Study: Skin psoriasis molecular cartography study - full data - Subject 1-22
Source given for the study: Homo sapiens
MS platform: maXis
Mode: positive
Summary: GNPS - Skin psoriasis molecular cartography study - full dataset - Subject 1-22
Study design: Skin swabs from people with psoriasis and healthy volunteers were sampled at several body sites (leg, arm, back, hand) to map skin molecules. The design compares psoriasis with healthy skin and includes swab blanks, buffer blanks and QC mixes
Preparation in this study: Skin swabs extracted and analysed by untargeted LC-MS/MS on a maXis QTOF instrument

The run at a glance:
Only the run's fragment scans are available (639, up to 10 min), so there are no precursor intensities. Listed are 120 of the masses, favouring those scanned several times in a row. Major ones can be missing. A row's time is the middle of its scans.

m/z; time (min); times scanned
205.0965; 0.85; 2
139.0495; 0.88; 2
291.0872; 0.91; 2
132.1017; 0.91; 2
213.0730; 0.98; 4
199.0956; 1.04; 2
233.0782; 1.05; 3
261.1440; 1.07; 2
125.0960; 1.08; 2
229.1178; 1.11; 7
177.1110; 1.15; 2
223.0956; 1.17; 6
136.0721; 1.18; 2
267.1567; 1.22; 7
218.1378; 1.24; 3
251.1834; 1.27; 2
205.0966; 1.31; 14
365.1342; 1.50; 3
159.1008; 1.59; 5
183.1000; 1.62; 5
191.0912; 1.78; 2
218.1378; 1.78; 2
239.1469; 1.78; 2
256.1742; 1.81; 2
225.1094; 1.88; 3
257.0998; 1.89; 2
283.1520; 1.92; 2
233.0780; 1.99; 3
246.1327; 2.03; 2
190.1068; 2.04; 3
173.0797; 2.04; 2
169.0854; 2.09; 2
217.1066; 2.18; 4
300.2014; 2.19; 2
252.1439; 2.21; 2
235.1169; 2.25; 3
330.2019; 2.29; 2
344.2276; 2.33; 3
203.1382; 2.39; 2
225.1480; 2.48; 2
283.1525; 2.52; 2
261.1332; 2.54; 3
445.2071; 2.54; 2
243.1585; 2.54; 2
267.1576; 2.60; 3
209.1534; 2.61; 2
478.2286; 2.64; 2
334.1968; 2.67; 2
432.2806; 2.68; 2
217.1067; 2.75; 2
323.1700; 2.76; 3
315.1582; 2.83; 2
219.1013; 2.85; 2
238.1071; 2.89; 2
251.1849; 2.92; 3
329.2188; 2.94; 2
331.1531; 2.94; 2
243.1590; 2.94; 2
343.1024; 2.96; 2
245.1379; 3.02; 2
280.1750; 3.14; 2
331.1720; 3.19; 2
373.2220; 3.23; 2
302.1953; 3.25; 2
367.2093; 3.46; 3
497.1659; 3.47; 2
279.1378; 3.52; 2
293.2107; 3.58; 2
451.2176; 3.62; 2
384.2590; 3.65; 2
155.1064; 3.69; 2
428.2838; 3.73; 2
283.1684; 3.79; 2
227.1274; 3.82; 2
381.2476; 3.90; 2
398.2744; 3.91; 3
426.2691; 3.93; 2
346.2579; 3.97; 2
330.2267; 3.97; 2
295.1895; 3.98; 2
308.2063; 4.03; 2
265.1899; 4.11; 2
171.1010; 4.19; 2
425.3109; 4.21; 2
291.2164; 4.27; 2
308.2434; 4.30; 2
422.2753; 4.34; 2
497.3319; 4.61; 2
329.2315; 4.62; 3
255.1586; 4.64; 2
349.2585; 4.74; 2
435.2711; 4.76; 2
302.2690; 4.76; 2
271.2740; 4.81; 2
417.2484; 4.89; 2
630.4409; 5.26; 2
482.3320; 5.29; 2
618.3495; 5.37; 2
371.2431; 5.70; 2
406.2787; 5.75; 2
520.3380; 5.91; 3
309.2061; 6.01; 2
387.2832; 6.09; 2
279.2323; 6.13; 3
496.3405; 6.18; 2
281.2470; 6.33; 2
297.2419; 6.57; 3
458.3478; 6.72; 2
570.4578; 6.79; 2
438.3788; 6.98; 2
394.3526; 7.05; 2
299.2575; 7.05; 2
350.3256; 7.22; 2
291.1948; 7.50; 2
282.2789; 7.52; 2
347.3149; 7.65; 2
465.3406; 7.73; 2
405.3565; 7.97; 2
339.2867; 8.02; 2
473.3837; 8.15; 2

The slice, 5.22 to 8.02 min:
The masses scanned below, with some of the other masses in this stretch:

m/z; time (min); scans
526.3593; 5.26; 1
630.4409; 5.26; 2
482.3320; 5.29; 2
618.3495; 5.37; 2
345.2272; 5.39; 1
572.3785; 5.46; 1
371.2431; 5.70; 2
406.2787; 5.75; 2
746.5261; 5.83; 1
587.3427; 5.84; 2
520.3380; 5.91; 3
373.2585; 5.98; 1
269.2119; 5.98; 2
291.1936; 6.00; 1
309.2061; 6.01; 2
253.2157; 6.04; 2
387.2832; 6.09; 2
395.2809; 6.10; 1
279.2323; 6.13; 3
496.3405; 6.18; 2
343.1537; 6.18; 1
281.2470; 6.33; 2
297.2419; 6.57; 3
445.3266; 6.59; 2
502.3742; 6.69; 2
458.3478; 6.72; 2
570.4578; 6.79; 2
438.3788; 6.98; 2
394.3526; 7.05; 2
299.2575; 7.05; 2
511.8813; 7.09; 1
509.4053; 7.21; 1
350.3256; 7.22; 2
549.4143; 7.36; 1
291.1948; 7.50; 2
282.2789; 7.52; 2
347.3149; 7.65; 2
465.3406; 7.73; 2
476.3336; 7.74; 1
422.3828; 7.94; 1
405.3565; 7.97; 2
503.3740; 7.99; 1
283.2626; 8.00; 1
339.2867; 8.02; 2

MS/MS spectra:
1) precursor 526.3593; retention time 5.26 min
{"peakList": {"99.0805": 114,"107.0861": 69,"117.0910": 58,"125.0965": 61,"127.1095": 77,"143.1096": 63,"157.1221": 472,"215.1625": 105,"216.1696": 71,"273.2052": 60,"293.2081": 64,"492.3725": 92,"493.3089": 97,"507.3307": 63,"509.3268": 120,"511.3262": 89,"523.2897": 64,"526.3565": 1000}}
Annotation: Mass differences fit H2S to 492.3725. By mass alone: 125.0965 C8H13O+, 107.0861 C8H11+. No formula scored well. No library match.

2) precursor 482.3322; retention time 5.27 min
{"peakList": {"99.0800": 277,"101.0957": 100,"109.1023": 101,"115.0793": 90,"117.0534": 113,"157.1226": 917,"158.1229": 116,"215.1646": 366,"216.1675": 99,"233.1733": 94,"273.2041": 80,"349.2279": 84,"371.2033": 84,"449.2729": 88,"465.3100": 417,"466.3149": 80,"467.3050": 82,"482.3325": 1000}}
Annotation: Likely formula C23H44O9 ([M+NH4]+, ion C23H48NO9+). (p = 0.93).
Peaks:
99.0800 C6H11O+
101.0957 C6H13O+
117.0534 C5H9O3+
157.1226 C9H17O2+
215.1646 C12H23O3+
233.1733 C12H25O4+
273.2041 C15H29O4+
Possible structures for C23H44O9 [M+NH4]+ (probability):
C=CCOCC(C)OCC(C)OCC(C)OCC(C)OCC(C)OCC(C)OCC(=O)O (in silico), p=0.11
other, p=0.89

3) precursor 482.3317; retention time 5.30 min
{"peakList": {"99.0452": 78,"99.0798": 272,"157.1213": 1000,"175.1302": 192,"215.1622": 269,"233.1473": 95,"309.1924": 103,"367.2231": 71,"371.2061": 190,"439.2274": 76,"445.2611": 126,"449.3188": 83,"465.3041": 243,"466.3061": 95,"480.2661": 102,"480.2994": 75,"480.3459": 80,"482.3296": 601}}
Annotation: Likely formula C23H44O9 ([M+NH4]+, ion C23H48NO9+). A better scan would help confirm this. (p = 0.91).
Peaks:
99.0798 C6H11O+
157.1213 C9H17O2+
215.1622 C12H23O3+
309.1924 C14H29O7+
465.3041 C23H45O9+ loss of NH3
482.3296 C23H48NO9+ (precursor)
Possible structures for C23H44O9 [M+NH4]+ (probability):
C=CCOCC(C)OCC(C)OCC(C)OCC(C)OCC(C)OCC(C)OCC(=O)O (in silico), p=0.10
other, p=0.90

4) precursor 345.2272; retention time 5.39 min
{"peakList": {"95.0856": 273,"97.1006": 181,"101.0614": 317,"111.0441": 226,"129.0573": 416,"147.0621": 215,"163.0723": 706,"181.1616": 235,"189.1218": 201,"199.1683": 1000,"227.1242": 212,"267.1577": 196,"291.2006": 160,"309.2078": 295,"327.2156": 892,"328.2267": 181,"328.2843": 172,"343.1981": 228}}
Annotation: Best ion formula, uncertain: C18H33O6+.

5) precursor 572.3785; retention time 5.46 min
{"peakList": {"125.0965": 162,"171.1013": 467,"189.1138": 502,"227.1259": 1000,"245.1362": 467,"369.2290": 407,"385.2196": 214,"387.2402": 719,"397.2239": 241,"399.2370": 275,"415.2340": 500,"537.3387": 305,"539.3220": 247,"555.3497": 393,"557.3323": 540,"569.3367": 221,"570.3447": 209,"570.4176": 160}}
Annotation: Mass differences fit NH3 to 555.3497, H2O + NH3 to 537.3387. By mass alone: 125.0965 C8H13O+. No formula scored well. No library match.

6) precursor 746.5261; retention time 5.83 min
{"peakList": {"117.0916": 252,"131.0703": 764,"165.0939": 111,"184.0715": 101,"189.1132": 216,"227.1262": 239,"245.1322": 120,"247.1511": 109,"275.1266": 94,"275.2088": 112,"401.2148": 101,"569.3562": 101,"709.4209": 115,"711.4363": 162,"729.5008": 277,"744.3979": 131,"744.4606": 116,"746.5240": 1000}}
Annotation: Best ion formula, uncertain: C36H76NO14+. (p = 0.57).
Peaks:
117.0916 C6H13O2+
131.0703 C6H11O3+
189.1132 C9H17O4+
227.1262 C12H19O4+
245.1322 C19H17+
275.1266 C16H19O4+
401.2148 C20H33O8+
729.5008 C36H73O14+ loss of NH3
746.5240 C36H76NO14+ (precursor)

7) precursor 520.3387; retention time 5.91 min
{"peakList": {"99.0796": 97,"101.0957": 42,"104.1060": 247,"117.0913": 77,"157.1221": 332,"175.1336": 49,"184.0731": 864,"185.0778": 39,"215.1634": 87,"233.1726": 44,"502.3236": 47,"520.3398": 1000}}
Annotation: Fragments are those of a lysophosphatidylcholine. Mass fits LPC 18:2, C26H50NO7P, as [M+H]+. Double-bond position and branching are not determined.
Peaks:
99.0796 C6H11O+
101.0957 C6H13O+
104.1060 C5H14NO+
117.0913 C6H13O2+
157.1221 C9H17O2+
175.1336 C9H19O3+
184.0731 C5H15NO4P+
215.1634 C12H23O3+
233.1726 C12H25O4+
520.3398 C26H51NO7P+ (precursor)

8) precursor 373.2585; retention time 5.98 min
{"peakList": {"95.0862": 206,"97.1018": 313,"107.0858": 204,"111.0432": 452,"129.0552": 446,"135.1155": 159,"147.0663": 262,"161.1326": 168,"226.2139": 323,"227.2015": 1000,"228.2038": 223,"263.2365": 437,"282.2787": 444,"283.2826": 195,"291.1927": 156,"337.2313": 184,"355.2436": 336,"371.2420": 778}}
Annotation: Ion formula C20H37O6+; adduct and structure open.

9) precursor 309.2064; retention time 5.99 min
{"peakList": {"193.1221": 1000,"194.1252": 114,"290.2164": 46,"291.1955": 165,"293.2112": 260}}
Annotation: Ion formula C18H29O4+; adduct and structure open. (p = 1.00).
Peaks:
193.1221 C12H17O2+
291.1955 C18H27O3+ loss of H2O

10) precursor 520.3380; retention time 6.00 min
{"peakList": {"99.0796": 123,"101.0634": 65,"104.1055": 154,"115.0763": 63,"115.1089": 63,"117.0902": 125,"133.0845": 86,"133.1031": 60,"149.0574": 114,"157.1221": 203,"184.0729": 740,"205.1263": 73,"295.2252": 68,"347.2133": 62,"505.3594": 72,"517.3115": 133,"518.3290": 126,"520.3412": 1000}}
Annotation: [M+H]+ of LPC 18:2, C26H50NO7P (rule-based lipid annotation).
Peaks:
99.0796 C6H11O+
115.0763 C6H11O2+
117.0902 C6H13O2+
157.1221 C9H17O2+
184.0729 C5H15NO4P+
295.2252 C18H31O3+
520.3412 C26H51NO7P+ (precursor)

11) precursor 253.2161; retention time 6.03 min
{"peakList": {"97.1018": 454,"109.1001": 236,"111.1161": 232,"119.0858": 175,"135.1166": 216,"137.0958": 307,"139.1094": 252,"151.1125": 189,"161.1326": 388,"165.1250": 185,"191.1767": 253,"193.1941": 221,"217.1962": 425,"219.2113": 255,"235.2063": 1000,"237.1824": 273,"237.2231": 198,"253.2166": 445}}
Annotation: Ion formula C16H29O2+; adduct and structure open. (p = 0.99).
Peaks:
97.1018 C7H13+
109.1001 C8H13+
111.1161 C8H15+
119.0858 C9H11+
135.1166 C10H15+
137.0958 C9H13O+
151.1125 C10H15O+
193.1941 C14H25+ loss of C2H4O2
217.1962 C16H25+ loss of 2 H2O
235.2063 C16H27O+ loss of H2O
253.2166 C16H29O2+ (precursor)

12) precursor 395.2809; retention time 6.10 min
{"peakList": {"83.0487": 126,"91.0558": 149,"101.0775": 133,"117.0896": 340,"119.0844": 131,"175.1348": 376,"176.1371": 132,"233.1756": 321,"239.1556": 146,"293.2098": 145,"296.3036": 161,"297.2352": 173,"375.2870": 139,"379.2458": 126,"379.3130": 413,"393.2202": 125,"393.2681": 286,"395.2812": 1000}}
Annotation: No formula scored well. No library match.

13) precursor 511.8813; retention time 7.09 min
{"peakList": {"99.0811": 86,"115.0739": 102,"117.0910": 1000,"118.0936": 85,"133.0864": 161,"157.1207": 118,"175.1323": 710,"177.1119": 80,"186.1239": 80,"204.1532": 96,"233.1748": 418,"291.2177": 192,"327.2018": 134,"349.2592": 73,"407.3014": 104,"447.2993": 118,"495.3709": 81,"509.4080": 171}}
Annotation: By mass alone: 133.0864 C6H13O3+, 99.0811 C6H11O+. Often a marker: 133.0864 (polyethylene glycol unit); isomers are possible. No formula scored well. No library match.

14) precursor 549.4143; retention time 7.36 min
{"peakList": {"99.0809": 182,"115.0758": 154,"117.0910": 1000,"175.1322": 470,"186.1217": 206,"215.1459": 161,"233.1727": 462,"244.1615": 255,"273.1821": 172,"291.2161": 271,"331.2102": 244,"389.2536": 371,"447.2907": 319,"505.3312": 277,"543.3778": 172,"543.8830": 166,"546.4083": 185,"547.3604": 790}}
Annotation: By mass alone: 115.0758 C6H11O2+, 99.0809 C6H11O+. No formula scored well. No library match.

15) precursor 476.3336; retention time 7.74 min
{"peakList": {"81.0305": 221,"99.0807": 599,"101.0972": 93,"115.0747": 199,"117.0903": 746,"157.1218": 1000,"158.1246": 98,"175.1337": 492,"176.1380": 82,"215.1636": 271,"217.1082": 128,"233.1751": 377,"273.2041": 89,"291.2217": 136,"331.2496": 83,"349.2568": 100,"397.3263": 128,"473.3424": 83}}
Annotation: No formula scored well. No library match.

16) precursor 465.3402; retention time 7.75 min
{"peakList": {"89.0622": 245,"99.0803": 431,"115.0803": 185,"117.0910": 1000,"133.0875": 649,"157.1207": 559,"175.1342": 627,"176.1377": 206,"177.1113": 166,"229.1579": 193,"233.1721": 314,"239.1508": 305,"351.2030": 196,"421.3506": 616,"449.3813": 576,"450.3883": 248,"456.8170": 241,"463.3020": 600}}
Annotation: Ion formula C24H49O8+; adduct and structure open. A better scan would help confirm this.

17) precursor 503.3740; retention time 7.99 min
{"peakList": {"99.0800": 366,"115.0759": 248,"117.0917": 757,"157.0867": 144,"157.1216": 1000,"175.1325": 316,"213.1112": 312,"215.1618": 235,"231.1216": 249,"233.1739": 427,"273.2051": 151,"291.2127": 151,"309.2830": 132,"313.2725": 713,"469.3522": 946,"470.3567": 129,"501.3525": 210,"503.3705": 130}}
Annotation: Best ion formula, uncertain: C31H51O5+. Another ion of the same compound would help confirm this. (p = 0.51).
Peaks:
99.0800 C6H11O+
115.0759 C6H11O2+
117.0917 C6H13O2+
157.0867 C8H13O3+
157.1216 C9H17O2+
175.1325 C9H19O3+
213.1112 C11H17O4+
231.1216 C11H19O5+
233.1739 C12H25O4+
273.2051 C15H29O4+
313.2725 C19H37O3+
503.3705 C31H51O5+ (precursor)

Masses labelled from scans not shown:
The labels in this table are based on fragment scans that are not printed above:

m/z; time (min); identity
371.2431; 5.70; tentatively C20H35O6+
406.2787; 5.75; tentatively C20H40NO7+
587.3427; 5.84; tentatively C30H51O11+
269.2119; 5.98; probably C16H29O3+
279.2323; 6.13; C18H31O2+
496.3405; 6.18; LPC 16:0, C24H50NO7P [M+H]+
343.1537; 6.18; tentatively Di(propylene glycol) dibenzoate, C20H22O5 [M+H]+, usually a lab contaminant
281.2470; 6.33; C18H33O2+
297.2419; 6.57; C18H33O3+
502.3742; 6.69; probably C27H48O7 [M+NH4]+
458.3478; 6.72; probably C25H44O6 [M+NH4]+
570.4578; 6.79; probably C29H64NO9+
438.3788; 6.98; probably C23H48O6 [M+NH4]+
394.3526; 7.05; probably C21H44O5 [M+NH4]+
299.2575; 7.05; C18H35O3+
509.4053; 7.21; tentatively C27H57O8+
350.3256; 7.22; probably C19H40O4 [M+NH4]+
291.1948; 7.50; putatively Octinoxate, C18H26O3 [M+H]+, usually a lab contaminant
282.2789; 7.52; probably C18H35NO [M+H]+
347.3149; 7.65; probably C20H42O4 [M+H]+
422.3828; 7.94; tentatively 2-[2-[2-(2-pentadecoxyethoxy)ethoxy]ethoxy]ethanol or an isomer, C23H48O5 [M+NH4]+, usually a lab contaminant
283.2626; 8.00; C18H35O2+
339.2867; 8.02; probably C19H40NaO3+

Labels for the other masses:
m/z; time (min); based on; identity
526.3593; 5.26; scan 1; unlabelled
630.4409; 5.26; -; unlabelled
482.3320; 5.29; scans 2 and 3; probably C23H44O9 [M+NH4]+
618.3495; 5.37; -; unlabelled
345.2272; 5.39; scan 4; tentatively C18H33O6+
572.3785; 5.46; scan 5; unlabelled
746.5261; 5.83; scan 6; tentatively C36H76NO14+
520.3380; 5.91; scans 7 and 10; LPC 18:2, C26H50NO7P [M+H]+
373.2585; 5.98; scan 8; probably C20H37O6+
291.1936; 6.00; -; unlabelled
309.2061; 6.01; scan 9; C18H29O4+
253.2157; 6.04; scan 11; C16H29O2+
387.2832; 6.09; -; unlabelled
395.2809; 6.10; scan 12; unlabelled
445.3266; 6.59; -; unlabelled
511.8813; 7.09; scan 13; unlabelled
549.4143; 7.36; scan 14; unlabelled
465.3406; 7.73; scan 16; probably C24H49O8+
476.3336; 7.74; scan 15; unlabelled
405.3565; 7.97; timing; probably [M+H]+ of the molecule that gives 422.3828 (C23H48O5), usually a lab contaminant
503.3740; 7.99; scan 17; tentatively C31H51O5+

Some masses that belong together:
- At 7.94 min, 2 masses probably come from one molecule, tentatively 2-[2-[2-(2-pentadecoxyethoxy)ethoxy]ethoxy]ethanol or an isomer (C23H48O5), usually a lab contaminant: 422.3828 [M+NH4]+ and 405.3565 [M+H]+.